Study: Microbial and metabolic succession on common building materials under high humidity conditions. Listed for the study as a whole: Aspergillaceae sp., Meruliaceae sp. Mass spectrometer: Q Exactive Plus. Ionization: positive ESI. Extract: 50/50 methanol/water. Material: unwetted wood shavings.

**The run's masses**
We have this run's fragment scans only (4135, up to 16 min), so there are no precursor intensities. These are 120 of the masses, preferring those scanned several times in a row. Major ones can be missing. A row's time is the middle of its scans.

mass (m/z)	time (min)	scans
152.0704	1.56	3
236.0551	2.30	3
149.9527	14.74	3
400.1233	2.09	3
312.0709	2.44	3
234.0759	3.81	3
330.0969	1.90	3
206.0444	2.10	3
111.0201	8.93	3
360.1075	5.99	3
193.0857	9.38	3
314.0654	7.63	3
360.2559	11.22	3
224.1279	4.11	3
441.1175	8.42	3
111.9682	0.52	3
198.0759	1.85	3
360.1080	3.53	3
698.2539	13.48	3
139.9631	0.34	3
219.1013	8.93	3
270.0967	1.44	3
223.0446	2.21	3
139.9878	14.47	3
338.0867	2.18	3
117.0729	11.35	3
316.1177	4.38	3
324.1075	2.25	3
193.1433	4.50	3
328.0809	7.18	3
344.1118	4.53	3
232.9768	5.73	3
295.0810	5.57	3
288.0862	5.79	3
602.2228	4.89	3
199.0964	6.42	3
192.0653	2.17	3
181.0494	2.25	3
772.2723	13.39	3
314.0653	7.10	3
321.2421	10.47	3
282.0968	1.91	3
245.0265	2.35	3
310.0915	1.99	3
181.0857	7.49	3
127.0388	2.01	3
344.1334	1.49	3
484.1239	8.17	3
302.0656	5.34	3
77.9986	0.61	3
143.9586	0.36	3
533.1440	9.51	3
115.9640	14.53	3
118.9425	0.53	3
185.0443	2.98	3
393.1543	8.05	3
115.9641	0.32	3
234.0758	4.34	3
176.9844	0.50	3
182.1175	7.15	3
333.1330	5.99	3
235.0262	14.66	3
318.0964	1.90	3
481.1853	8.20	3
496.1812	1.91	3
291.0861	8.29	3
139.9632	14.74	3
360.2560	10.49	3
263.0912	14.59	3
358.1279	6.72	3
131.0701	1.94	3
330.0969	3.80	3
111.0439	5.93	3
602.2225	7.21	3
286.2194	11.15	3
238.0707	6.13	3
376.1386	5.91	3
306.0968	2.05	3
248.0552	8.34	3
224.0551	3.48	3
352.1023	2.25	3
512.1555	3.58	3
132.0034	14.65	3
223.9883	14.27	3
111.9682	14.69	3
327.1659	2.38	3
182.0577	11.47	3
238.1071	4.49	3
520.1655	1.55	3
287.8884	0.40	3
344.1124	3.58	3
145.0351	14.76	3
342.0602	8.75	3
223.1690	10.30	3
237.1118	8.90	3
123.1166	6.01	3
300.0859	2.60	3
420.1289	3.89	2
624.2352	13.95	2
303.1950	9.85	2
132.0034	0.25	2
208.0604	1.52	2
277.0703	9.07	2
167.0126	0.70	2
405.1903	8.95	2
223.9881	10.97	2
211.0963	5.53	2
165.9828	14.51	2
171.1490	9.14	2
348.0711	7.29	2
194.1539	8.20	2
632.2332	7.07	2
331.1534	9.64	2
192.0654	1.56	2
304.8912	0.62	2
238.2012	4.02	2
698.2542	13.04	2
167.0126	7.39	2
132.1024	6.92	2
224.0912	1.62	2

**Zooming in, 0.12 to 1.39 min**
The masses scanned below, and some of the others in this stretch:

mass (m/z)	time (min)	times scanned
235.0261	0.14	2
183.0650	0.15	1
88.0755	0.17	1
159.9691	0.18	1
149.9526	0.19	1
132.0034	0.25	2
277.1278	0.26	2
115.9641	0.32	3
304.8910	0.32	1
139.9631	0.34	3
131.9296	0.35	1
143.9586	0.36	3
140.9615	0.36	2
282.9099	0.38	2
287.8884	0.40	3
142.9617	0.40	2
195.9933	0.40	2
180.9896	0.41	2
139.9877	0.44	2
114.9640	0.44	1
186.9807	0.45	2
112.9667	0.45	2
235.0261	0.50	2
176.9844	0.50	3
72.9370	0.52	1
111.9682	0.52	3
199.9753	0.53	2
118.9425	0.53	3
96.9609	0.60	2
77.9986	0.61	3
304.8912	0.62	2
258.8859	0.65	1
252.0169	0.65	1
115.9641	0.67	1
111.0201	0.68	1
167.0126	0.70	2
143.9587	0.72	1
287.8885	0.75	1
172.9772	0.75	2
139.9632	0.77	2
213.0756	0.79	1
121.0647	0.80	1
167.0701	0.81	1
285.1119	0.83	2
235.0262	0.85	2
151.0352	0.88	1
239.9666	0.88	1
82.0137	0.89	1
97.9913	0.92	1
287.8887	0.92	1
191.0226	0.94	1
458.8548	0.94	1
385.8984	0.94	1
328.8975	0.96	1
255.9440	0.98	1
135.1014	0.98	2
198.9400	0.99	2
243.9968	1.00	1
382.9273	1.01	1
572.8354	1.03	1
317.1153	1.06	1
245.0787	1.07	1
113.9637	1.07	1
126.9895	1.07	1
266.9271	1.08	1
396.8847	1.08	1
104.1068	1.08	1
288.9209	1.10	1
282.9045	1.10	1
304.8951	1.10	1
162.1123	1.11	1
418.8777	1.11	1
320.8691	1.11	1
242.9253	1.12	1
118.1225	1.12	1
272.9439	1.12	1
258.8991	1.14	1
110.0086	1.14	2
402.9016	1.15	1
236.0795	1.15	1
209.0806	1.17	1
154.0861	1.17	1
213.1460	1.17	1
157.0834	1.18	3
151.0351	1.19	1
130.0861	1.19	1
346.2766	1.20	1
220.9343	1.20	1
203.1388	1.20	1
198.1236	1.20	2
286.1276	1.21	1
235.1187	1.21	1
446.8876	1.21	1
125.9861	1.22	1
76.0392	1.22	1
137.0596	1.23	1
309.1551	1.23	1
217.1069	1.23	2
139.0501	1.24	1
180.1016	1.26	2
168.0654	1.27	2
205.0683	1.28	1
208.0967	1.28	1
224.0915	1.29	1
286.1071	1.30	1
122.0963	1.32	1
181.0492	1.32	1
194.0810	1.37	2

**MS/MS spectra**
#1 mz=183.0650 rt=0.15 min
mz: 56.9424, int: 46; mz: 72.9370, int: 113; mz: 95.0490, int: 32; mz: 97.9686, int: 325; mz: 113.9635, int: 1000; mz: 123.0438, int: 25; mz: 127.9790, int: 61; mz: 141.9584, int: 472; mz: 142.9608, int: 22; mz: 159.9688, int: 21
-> Best ion formula, uncertain: C9H11O4+. This spectrum alone may not be enough to confirm it. Some main peaks are unassigned, so the spectrum may be mixed.

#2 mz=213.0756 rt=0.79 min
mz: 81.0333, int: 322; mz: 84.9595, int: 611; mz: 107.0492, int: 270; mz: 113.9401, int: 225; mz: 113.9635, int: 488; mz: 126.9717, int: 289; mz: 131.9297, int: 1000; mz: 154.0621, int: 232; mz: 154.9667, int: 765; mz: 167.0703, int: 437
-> Best ion formula, uncertain: C10H13O5+. This spectrum alone may not be enough to confirm it. Some main peaks are unassigned, so the spectrum may be mixed.

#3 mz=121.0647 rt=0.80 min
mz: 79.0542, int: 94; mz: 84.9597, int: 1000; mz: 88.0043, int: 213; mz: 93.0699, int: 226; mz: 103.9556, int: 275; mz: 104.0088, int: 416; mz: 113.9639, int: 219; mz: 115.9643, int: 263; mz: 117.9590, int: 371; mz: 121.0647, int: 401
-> Best ion formula, uncertain: C8H9O+. Possibly formed in the source. Some main peaks are unassigned, so the spectrum may be mixed.

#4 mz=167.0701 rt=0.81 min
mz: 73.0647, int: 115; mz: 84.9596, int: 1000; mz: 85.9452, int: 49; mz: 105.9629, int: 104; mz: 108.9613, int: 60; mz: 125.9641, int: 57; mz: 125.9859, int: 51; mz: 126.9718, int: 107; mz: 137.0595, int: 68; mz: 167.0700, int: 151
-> C9H11O3+; most likely C9H10O3 as [M+H]+. No structure assigned. Some main peaks are unassigned, so the spectrum may be mixed.

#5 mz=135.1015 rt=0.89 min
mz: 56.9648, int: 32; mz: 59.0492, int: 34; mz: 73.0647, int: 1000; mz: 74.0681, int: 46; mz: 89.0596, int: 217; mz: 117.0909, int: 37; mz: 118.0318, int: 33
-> Ion formula C6H15O3+; adduct and structure open. Estimated probability 1.00. Likely class: Organooxygen compounds.
Assigned peaks: 73.0647: C4H9O+ (C2H6O2 lost) | 89.0596: C4H9O2+ (C2H6O lost)

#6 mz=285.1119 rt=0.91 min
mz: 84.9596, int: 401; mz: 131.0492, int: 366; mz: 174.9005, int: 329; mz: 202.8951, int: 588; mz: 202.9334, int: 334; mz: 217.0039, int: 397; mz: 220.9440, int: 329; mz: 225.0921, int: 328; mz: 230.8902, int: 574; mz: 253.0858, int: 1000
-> Ion formula C17H17O4+; adduct and structure open. Some main peaks are unassigned, so the spectrum may be mixed.

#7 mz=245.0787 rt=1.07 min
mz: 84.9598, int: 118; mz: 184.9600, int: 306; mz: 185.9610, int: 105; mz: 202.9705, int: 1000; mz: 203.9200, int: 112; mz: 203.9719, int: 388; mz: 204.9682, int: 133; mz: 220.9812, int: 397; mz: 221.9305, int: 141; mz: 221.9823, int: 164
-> Best ion formula, uncertain: C12H14NaO4+. Another ion of the same compound would help confirm this. Some main peaks are unassigned, so the spectrum may be mixed.

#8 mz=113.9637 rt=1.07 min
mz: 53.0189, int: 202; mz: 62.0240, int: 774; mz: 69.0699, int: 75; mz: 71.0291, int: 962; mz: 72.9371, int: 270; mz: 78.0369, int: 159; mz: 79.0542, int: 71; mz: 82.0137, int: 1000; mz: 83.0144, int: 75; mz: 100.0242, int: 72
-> Unknown.

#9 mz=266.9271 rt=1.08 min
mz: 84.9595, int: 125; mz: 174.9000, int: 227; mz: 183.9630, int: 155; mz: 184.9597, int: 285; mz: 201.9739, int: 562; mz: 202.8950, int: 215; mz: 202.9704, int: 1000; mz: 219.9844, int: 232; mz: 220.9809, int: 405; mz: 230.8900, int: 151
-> Likely inorganic or metal-containing ion. Estimated probability 0.80.

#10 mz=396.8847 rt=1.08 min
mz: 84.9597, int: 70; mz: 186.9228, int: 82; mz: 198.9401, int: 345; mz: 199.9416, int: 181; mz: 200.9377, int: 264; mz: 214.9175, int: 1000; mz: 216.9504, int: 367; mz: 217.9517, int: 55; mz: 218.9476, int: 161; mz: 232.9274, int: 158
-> Likely inorganic or metal-containing ion. Estimated probability 0.80.

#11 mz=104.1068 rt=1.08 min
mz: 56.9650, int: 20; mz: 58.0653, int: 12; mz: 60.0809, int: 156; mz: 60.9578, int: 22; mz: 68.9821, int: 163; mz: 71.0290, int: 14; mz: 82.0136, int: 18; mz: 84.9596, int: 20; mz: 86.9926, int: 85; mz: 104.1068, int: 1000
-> Ion formula C5H14NO+; adduct and structure open.

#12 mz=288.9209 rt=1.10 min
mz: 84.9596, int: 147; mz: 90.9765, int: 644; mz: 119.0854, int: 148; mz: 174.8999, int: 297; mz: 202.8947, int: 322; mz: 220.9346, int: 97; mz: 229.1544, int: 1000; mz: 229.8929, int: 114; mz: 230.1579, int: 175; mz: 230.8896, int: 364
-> Likely inorganic or metal-containing ion. Estimated probability 0.80.

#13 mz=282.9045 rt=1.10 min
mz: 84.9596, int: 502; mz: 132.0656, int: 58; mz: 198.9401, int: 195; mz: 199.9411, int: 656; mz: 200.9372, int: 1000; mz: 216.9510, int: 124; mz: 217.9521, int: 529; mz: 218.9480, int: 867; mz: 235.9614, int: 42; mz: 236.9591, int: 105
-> Likely inorganic or metal-containing ion. Estimated probability 0.80.

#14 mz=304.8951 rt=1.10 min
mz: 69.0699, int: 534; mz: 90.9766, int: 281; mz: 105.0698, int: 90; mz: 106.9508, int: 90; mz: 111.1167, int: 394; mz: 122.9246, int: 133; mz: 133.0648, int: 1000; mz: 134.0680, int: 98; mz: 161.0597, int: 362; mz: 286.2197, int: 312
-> Likely inorganic or metal-containing ion. A better scan would help confirm this. Estimated probability 0.78.

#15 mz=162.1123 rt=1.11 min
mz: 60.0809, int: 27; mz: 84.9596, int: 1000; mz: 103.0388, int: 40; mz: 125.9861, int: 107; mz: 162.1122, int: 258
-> Ion formula C7H16NO3+; adduct and structure open. Some main peaks are unassigned, so the spectrum may be mixed.

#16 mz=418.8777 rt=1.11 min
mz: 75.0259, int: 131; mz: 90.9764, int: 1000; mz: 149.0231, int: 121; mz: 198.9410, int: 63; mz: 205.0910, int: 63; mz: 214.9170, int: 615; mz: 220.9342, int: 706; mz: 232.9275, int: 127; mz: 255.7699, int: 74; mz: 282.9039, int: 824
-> Likely inorganic or metal-containing ion. Estimated probability 0.80.

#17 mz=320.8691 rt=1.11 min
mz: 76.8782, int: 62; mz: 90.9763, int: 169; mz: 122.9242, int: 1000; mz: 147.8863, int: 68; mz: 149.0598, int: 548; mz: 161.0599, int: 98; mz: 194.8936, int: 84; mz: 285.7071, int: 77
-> Likely inorganic or metal-containing ion. Estimated probability 0.65.

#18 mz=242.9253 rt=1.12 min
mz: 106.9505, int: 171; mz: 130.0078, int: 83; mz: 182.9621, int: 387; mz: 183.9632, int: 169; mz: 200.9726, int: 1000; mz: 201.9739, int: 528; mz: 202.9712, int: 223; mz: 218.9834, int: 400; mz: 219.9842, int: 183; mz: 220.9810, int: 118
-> Likely inorganic or metal-containing ion. Estimated probability 0.80.

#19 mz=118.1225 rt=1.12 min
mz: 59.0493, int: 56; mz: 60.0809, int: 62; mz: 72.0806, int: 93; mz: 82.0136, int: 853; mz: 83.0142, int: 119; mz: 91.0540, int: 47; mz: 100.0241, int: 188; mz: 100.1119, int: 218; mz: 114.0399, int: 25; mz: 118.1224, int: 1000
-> Ion formula C6H16NO+; adduct and structure open.

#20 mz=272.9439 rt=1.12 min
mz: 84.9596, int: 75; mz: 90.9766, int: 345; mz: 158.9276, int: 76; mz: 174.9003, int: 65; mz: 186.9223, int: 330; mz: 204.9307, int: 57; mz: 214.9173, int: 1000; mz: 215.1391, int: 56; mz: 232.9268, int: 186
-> Likely inorganic or metal-containing ion. Estimated probability 0.80.

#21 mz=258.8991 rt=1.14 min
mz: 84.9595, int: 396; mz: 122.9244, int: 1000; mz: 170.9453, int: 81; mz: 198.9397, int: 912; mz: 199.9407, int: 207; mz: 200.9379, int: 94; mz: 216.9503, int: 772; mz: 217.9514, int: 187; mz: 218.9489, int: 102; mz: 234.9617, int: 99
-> Likely inorganic or metal-containing ion. Estimated probability 0.80.

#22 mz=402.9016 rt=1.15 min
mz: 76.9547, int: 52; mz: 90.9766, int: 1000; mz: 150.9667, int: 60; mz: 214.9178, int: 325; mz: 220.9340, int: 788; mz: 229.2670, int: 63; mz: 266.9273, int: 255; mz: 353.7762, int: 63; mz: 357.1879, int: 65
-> Likely inorganic or metal-containing ion. Estimated probability 0.80.

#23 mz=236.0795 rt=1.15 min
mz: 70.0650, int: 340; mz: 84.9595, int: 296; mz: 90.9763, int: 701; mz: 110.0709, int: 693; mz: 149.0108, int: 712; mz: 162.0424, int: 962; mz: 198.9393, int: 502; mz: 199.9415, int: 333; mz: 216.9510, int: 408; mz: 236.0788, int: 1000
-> Best ion formula, uncertain: C9H15KN3O2+. Another ion of the same compound would help confirm this.

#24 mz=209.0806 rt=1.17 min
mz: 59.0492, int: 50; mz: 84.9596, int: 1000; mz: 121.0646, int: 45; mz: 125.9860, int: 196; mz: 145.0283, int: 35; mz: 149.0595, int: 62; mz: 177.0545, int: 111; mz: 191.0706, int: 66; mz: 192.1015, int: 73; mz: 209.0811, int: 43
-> Ion formula C11H13O4+; adduct and structure open. Some main peaks are unassigned, so the spectrum may be mixed.

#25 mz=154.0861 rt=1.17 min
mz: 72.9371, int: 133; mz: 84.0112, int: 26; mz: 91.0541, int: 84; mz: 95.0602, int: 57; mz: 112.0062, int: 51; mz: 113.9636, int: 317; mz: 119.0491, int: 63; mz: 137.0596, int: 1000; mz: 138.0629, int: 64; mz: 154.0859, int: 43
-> Ion formula C8H12NO2+; adduct and structure open. Estimated probability 1.00.
Assigned peaks: 91.0541: C7H7+ (CH5NO2 lost) | 119.0491: C8H7O+ (H2O + NH3 lost) | 137.0596: C8H9O2+ (NH3 lost) | 154.0859: C8H12NO2+ (precursor)

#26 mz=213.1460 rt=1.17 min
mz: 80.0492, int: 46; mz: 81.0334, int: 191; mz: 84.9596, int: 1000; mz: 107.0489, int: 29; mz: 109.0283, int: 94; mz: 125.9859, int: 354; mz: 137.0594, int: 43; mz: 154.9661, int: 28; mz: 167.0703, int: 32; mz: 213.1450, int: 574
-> Likely inorganic or metal-containing ion. Estimated probability 0.80.

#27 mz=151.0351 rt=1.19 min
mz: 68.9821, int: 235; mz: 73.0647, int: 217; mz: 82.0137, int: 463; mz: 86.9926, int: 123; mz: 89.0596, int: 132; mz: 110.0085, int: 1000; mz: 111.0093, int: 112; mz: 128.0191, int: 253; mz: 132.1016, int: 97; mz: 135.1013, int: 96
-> No confident match or formula.

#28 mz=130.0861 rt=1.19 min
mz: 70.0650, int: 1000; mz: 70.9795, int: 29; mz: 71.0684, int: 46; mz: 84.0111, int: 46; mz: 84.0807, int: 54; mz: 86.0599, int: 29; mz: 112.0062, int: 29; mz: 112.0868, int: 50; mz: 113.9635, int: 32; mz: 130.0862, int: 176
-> C6H12NO2+; most likely C6H11NO2 as [M+H]+. No structure assigned. Estimated probability 0.83.
Assigned peaks: 70.0650: C4H8N+ (C2H4O2 lost) | 84.0807: C5H10N+ (CH2O2 lost) | 130.0862: C6H12NO2+ (precursor)

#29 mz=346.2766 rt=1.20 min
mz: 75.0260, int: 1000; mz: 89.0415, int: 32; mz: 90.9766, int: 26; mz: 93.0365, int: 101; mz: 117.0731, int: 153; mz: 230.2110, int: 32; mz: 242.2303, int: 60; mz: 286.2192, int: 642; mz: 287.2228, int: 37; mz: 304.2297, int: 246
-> Candidate ion formulas, none certain: C19H40NO2S+ 0.59. If right, neutral C19H39NO2S, [M+H]+. If C19H40NO2S+: fragments: 304.2297 C16H34NO2S+, 286.2192 C16H32NOS+, 117.0731 C6H13S+, 93.0365 C3H9OS+, 75.0260 C3H7S+. Mass differences fit C3H6 to 304.2297.

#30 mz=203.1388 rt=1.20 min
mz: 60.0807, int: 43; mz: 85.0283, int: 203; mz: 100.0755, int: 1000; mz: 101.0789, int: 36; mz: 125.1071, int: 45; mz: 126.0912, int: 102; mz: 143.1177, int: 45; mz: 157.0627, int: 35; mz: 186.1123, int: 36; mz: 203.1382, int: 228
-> Ion formula C9H19N2O3+; adduct and structure open. Estimated probability 0.98.
Assigned peaks: 60.0807: C3H10N+ | 85.0283: C4H5O2+ | 100.0755: C5H10NO+ | 125.1071: C7H13N2+ (C2H6O3 lost) | 126.0912: C7H12NO+ (C2H7NO2 lost) | 143.1177: C7H15N2O+ (C2H4O2 lost) | 203.1382: C9H19N2O3+ (precursor)

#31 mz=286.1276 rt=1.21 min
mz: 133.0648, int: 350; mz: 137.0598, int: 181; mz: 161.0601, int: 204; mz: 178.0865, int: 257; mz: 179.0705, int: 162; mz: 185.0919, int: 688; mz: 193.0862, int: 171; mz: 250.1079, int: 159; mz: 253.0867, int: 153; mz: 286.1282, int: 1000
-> Not annotated.

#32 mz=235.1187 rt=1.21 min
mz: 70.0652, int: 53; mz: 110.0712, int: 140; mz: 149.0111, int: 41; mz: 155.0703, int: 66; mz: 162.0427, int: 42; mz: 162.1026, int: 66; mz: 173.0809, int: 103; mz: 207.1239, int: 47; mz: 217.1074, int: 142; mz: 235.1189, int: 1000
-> C11H15N4O2+; most likely C11H14N4O2 as [M+H]+. No structure assigned. Estimated probability 0.97. Likely class: Carboxylic acids and derivatives.
Assigned peaks: 70.0652: C4H8N+ | 110.0712: C5H8N3+ | 162.0427: C8H6N2O2+• | 162.1026: C9H12N3+ (C2H3NO2 lost) | 207.1239: C10H15N4O+ (CO lost) | 217.1074: C11H13N4O+ (H2O lost) | 235.1189: C11H15N4O2+ (precursor)
Chance of each structure for C11H14N4O2 [M+H]+: Cyclo(his-pro), O=C1C(Cc2cnc[nH]2)N=C(O)C2CCCN12 42% | O=C1NC2CCCN2C(=O)C1Cc1cnc[nH]1 (in silico) 3% | none of these 55%

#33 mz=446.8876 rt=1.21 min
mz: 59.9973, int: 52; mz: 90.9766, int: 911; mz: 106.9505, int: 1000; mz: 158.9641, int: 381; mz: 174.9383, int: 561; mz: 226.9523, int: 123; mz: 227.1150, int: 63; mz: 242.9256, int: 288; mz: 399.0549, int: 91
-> Likely inorganic or metal-containing ion. Estimated probability 0.80.

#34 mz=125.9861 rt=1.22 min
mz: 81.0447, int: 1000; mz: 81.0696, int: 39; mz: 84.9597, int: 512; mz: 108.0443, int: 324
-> No confident match or formula.

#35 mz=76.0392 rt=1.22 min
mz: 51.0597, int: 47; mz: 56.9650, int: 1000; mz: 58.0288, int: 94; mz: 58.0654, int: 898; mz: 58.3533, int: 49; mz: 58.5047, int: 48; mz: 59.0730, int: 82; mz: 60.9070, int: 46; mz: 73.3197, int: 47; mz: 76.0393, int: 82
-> Best ion formula, uncertain: C2H6NO2+. Some main peaks are unassigned, so the spectrum may be mixed.

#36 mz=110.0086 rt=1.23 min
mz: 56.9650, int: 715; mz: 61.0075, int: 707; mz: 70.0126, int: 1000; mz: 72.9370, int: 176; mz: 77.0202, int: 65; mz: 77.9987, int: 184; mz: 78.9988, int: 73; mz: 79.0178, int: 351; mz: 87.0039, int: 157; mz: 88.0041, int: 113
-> Not annotated.

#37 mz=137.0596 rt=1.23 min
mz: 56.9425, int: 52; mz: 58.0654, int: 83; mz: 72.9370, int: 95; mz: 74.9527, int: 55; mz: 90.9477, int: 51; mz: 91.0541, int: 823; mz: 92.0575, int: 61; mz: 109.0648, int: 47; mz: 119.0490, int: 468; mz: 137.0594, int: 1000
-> Ion formula C8H9O2+; adduct and structure open. Estimated probability 1.00.
Assigned peaks: 91.0541: C7H7+ (CH2O2 lost) | 109.0648: C7H9O+ (CO lost) | 119.0490: C8H7O+ (H2O lost) | 137.0594: C8H9O2+ (precursor)

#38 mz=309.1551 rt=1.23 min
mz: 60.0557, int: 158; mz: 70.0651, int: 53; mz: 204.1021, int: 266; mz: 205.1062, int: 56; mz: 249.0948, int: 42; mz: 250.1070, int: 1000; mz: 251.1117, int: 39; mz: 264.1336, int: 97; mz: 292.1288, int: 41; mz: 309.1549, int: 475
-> C14H21N4O4+; most likely C14H20N4O4 as [M+H]+. No structure assigned. Estimated probability 0.79. Likely class: Carboxylic acids and derivatives.
Assigned peaks: 70.0651: C4H8N+ | 204.1021: C12H14NO2+ | 250.1070: C13H16NO4+ (CH5N3 lost) | 264.1336: C13H18N3O3+ (CH3NO lost) | 292.1288: C14H18N3O4+ (NH3 lost) | 309.1549: C14H21N4O4+ (precursor)

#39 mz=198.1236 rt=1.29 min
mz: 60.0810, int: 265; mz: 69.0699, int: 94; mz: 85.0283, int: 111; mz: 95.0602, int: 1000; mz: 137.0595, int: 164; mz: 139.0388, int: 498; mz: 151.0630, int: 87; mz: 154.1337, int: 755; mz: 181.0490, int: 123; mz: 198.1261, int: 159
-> Tentatively Hercynine, C[N+](C)(C)C(Cc1cnc[nH]1)C(=O)[O-] (C9H15N3O2, [M+H]+). Estimated probability 0.52.
Assigned peaks: 60.0810: C3H10N+ | 69.0699: C5H9+ | 85.0283: C4H5O2+ | 95.0602: C5H7N2+ | 137.0595: C8H9O2+ (CH7N3 lost) | 154.1337: C8H16N3+ (CO2 lost)
Chance of each structure for C9H15N3O2 [M+H]+: Hercynine, C[N+](C)(C)C(Cc1cnc[nH]1)C(=O)[O-] 52% | none of these 48%

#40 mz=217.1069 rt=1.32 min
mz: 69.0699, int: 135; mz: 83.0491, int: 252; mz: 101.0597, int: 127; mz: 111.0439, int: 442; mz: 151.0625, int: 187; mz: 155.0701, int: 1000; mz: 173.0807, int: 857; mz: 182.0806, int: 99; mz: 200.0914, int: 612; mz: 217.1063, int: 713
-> Tentatively Lactone G (AA-DEG), O=C1CCCCC(=O)OCCOCCO1 or a related isomer (C10H16O5, [M+H]+). Estimated probability 0.63.
Assigned peaks: 69.0699: C5H9+ | 83.0491: C5H7O+ | 101.0597: C5H9O2+ | 111.0439: C6H7O2+ | 155.0701: C8H11O3+ (C2H6O2 lost) | 173.0807: C8H13O4+ (C2H4O lost) | 217.1063: C10H17O5+ (precursor)
Chance of each structure: Lactone G (AA-DEG), O=C1CCCCC(=O)OCCOCCO1 as [M+H]+ 31% | bis(2-hydroxyethyl) hexanedioate, O=C(CCCCC(=O)OCCO)OCCO as [M+H-H2O]+ 7% | 6-[2-(2-hydroxyethoxy)ethoxy]-6-oxohexanoic acid, O=C(O)CCCCC(=O)OCCOCCO as [M+H-H2O]+ 6% | none of these 56%

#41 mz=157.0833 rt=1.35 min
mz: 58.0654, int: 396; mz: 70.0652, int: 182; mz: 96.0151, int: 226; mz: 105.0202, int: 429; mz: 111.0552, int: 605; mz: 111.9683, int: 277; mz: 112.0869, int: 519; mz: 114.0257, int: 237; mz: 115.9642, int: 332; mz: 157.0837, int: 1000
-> By mass alone: 112.0869 C5H10N3+, 111.0552 C5H7N2O+.

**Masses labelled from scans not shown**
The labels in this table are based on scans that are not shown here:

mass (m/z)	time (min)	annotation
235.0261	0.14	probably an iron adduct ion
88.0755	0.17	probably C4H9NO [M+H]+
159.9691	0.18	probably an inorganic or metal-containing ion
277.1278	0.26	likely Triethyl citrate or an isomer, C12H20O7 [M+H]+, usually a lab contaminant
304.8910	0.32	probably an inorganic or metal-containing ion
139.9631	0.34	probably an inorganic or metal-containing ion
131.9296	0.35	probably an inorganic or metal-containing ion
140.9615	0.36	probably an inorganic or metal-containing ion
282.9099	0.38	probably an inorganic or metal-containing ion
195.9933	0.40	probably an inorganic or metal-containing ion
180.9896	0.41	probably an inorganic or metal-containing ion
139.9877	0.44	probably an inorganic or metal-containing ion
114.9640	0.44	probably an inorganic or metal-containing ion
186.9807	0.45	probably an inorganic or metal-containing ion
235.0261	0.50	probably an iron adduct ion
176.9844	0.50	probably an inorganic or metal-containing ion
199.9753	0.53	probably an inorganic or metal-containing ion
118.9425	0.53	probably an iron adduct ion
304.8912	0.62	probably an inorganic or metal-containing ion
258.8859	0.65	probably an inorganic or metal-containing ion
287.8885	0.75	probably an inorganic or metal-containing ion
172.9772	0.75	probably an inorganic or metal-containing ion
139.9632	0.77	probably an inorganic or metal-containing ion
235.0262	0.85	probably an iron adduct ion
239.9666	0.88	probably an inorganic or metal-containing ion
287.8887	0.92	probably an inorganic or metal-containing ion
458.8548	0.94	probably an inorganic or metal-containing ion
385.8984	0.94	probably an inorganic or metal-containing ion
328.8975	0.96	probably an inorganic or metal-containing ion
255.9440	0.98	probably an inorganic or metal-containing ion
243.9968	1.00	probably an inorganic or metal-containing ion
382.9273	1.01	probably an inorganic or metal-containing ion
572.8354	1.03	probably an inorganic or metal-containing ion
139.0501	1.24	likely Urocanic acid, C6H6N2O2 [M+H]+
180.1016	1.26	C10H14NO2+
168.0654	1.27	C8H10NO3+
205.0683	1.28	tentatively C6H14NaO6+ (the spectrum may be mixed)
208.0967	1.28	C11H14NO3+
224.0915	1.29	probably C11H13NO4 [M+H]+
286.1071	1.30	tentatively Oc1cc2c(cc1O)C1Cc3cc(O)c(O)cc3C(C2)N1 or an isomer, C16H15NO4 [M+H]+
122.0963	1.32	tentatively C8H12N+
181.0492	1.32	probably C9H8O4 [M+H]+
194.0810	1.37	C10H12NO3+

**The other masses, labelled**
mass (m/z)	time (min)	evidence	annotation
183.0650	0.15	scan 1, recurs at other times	tentatively C9H11O4+ (the spectrum may be mixed) (perhaps background, or a peak's tail)
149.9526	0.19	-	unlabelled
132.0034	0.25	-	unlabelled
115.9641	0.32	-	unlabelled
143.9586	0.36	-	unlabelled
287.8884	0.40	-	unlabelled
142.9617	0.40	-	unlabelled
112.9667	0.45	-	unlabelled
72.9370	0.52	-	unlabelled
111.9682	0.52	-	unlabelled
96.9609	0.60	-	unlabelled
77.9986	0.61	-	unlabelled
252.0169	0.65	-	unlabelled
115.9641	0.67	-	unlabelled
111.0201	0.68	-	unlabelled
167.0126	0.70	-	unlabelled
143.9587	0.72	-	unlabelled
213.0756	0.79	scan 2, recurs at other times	tentatively C10H13O5+ (the spectrum may be mixed) (perhaps background, or a peak's tail)
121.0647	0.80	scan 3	tentatively C8H9O+ (the spectrum may be mixed)
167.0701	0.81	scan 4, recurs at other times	probably C9H10O3 [M+H]+ (the spectrum may be mixed) (perhaps background, or a peak's tail)
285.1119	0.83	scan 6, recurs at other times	probably C17H17O4+ (the spectrum may be mixed) (perhaps background, or a peak's tail)
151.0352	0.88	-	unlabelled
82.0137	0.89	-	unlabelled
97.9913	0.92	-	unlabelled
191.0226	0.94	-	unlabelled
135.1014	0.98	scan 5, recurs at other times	C6H15O3+ (perhaps background, or a peak's tail)
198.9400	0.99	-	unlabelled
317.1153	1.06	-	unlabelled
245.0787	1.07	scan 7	tentatively C12H14NaO4+ (the spectrum may be mixed)
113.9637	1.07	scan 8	unlabelled
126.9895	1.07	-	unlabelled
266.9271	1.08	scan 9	probably an inorganic or metal-containing ion
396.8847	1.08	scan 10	probably an inorganic or metal-containing ion
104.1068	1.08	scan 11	probably C5H14NO+
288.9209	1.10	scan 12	probably an inorganic or metal-containing ion
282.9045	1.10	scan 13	probably an inorganic or metal-containing ion
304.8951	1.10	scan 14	probably an inorganic or metal-containing ion
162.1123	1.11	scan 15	probably C7H16NO3+ (the spectrum may be mixed)
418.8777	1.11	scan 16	probably an inorganic or metal-containing ion
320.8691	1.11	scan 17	probably an inorganic or metal-containing ion
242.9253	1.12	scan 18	probably an inorganic or metal-containing ion
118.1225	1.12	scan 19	probably C6H16NO+
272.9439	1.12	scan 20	probably an inorganic or metal-containing ion
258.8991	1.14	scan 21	probably an inorganic or metal-containing ion
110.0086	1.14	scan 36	unlabelled
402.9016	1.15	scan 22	probably an inorganic or metal-containing ion
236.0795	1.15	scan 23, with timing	probably [M+K]+ of the molecule that gives 198.1236 (tentatively Hercynine)
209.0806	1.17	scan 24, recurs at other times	probably C11H13O4+ (the spectrum may be mixed) (perhaps background, or a peak's tail)
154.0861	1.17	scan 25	C8H12NO2+
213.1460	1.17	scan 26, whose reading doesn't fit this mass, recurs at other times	unlabelled (perhaps background, or a peak's tail)
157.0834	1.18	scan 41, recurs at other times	unlabelled (perhaps background, or a peak's tail)
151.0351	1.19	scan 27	unlabelled
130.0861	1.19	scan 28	probably C6H11NO2 [M+H]+
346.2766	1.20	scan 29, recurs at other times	unlabelled (perhaps background, or a peak's tail)
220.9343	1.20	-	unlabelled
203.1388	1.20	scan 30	C9H19N2O3+
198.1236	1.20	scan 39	tentatively Hercynine, C9H15N3O2 [M+H]+
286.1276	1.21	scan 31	unlabelled
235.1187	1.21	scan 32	probably C11H14N4O2 [M+H]+
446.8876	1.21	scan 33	probably an inorganic or metal-containing ion
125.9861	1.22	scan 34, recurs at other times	unlabelled (perhaps background, or a peak's tail)
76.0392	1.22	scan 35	tentatively C2H6NO2+ (the spectrum may be mixed)
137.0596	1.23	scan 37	C8H9O2+
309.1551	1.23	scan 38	probably C14H20N4O4 [M+H]+
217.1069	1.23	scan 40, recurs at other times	tentatively Lactone G (AA-DEG) or an isomer, C10H16O5 [M+H]+, usually a lab contaminant (perhaps background, or a peak's tail)

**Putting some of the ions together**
- At 1.20 min, 2 masses probably come from one molecule, tentatively Hercynine (C9H15N3O2): 198.1236 [M+H]+ and 236.0795 [M+K]+.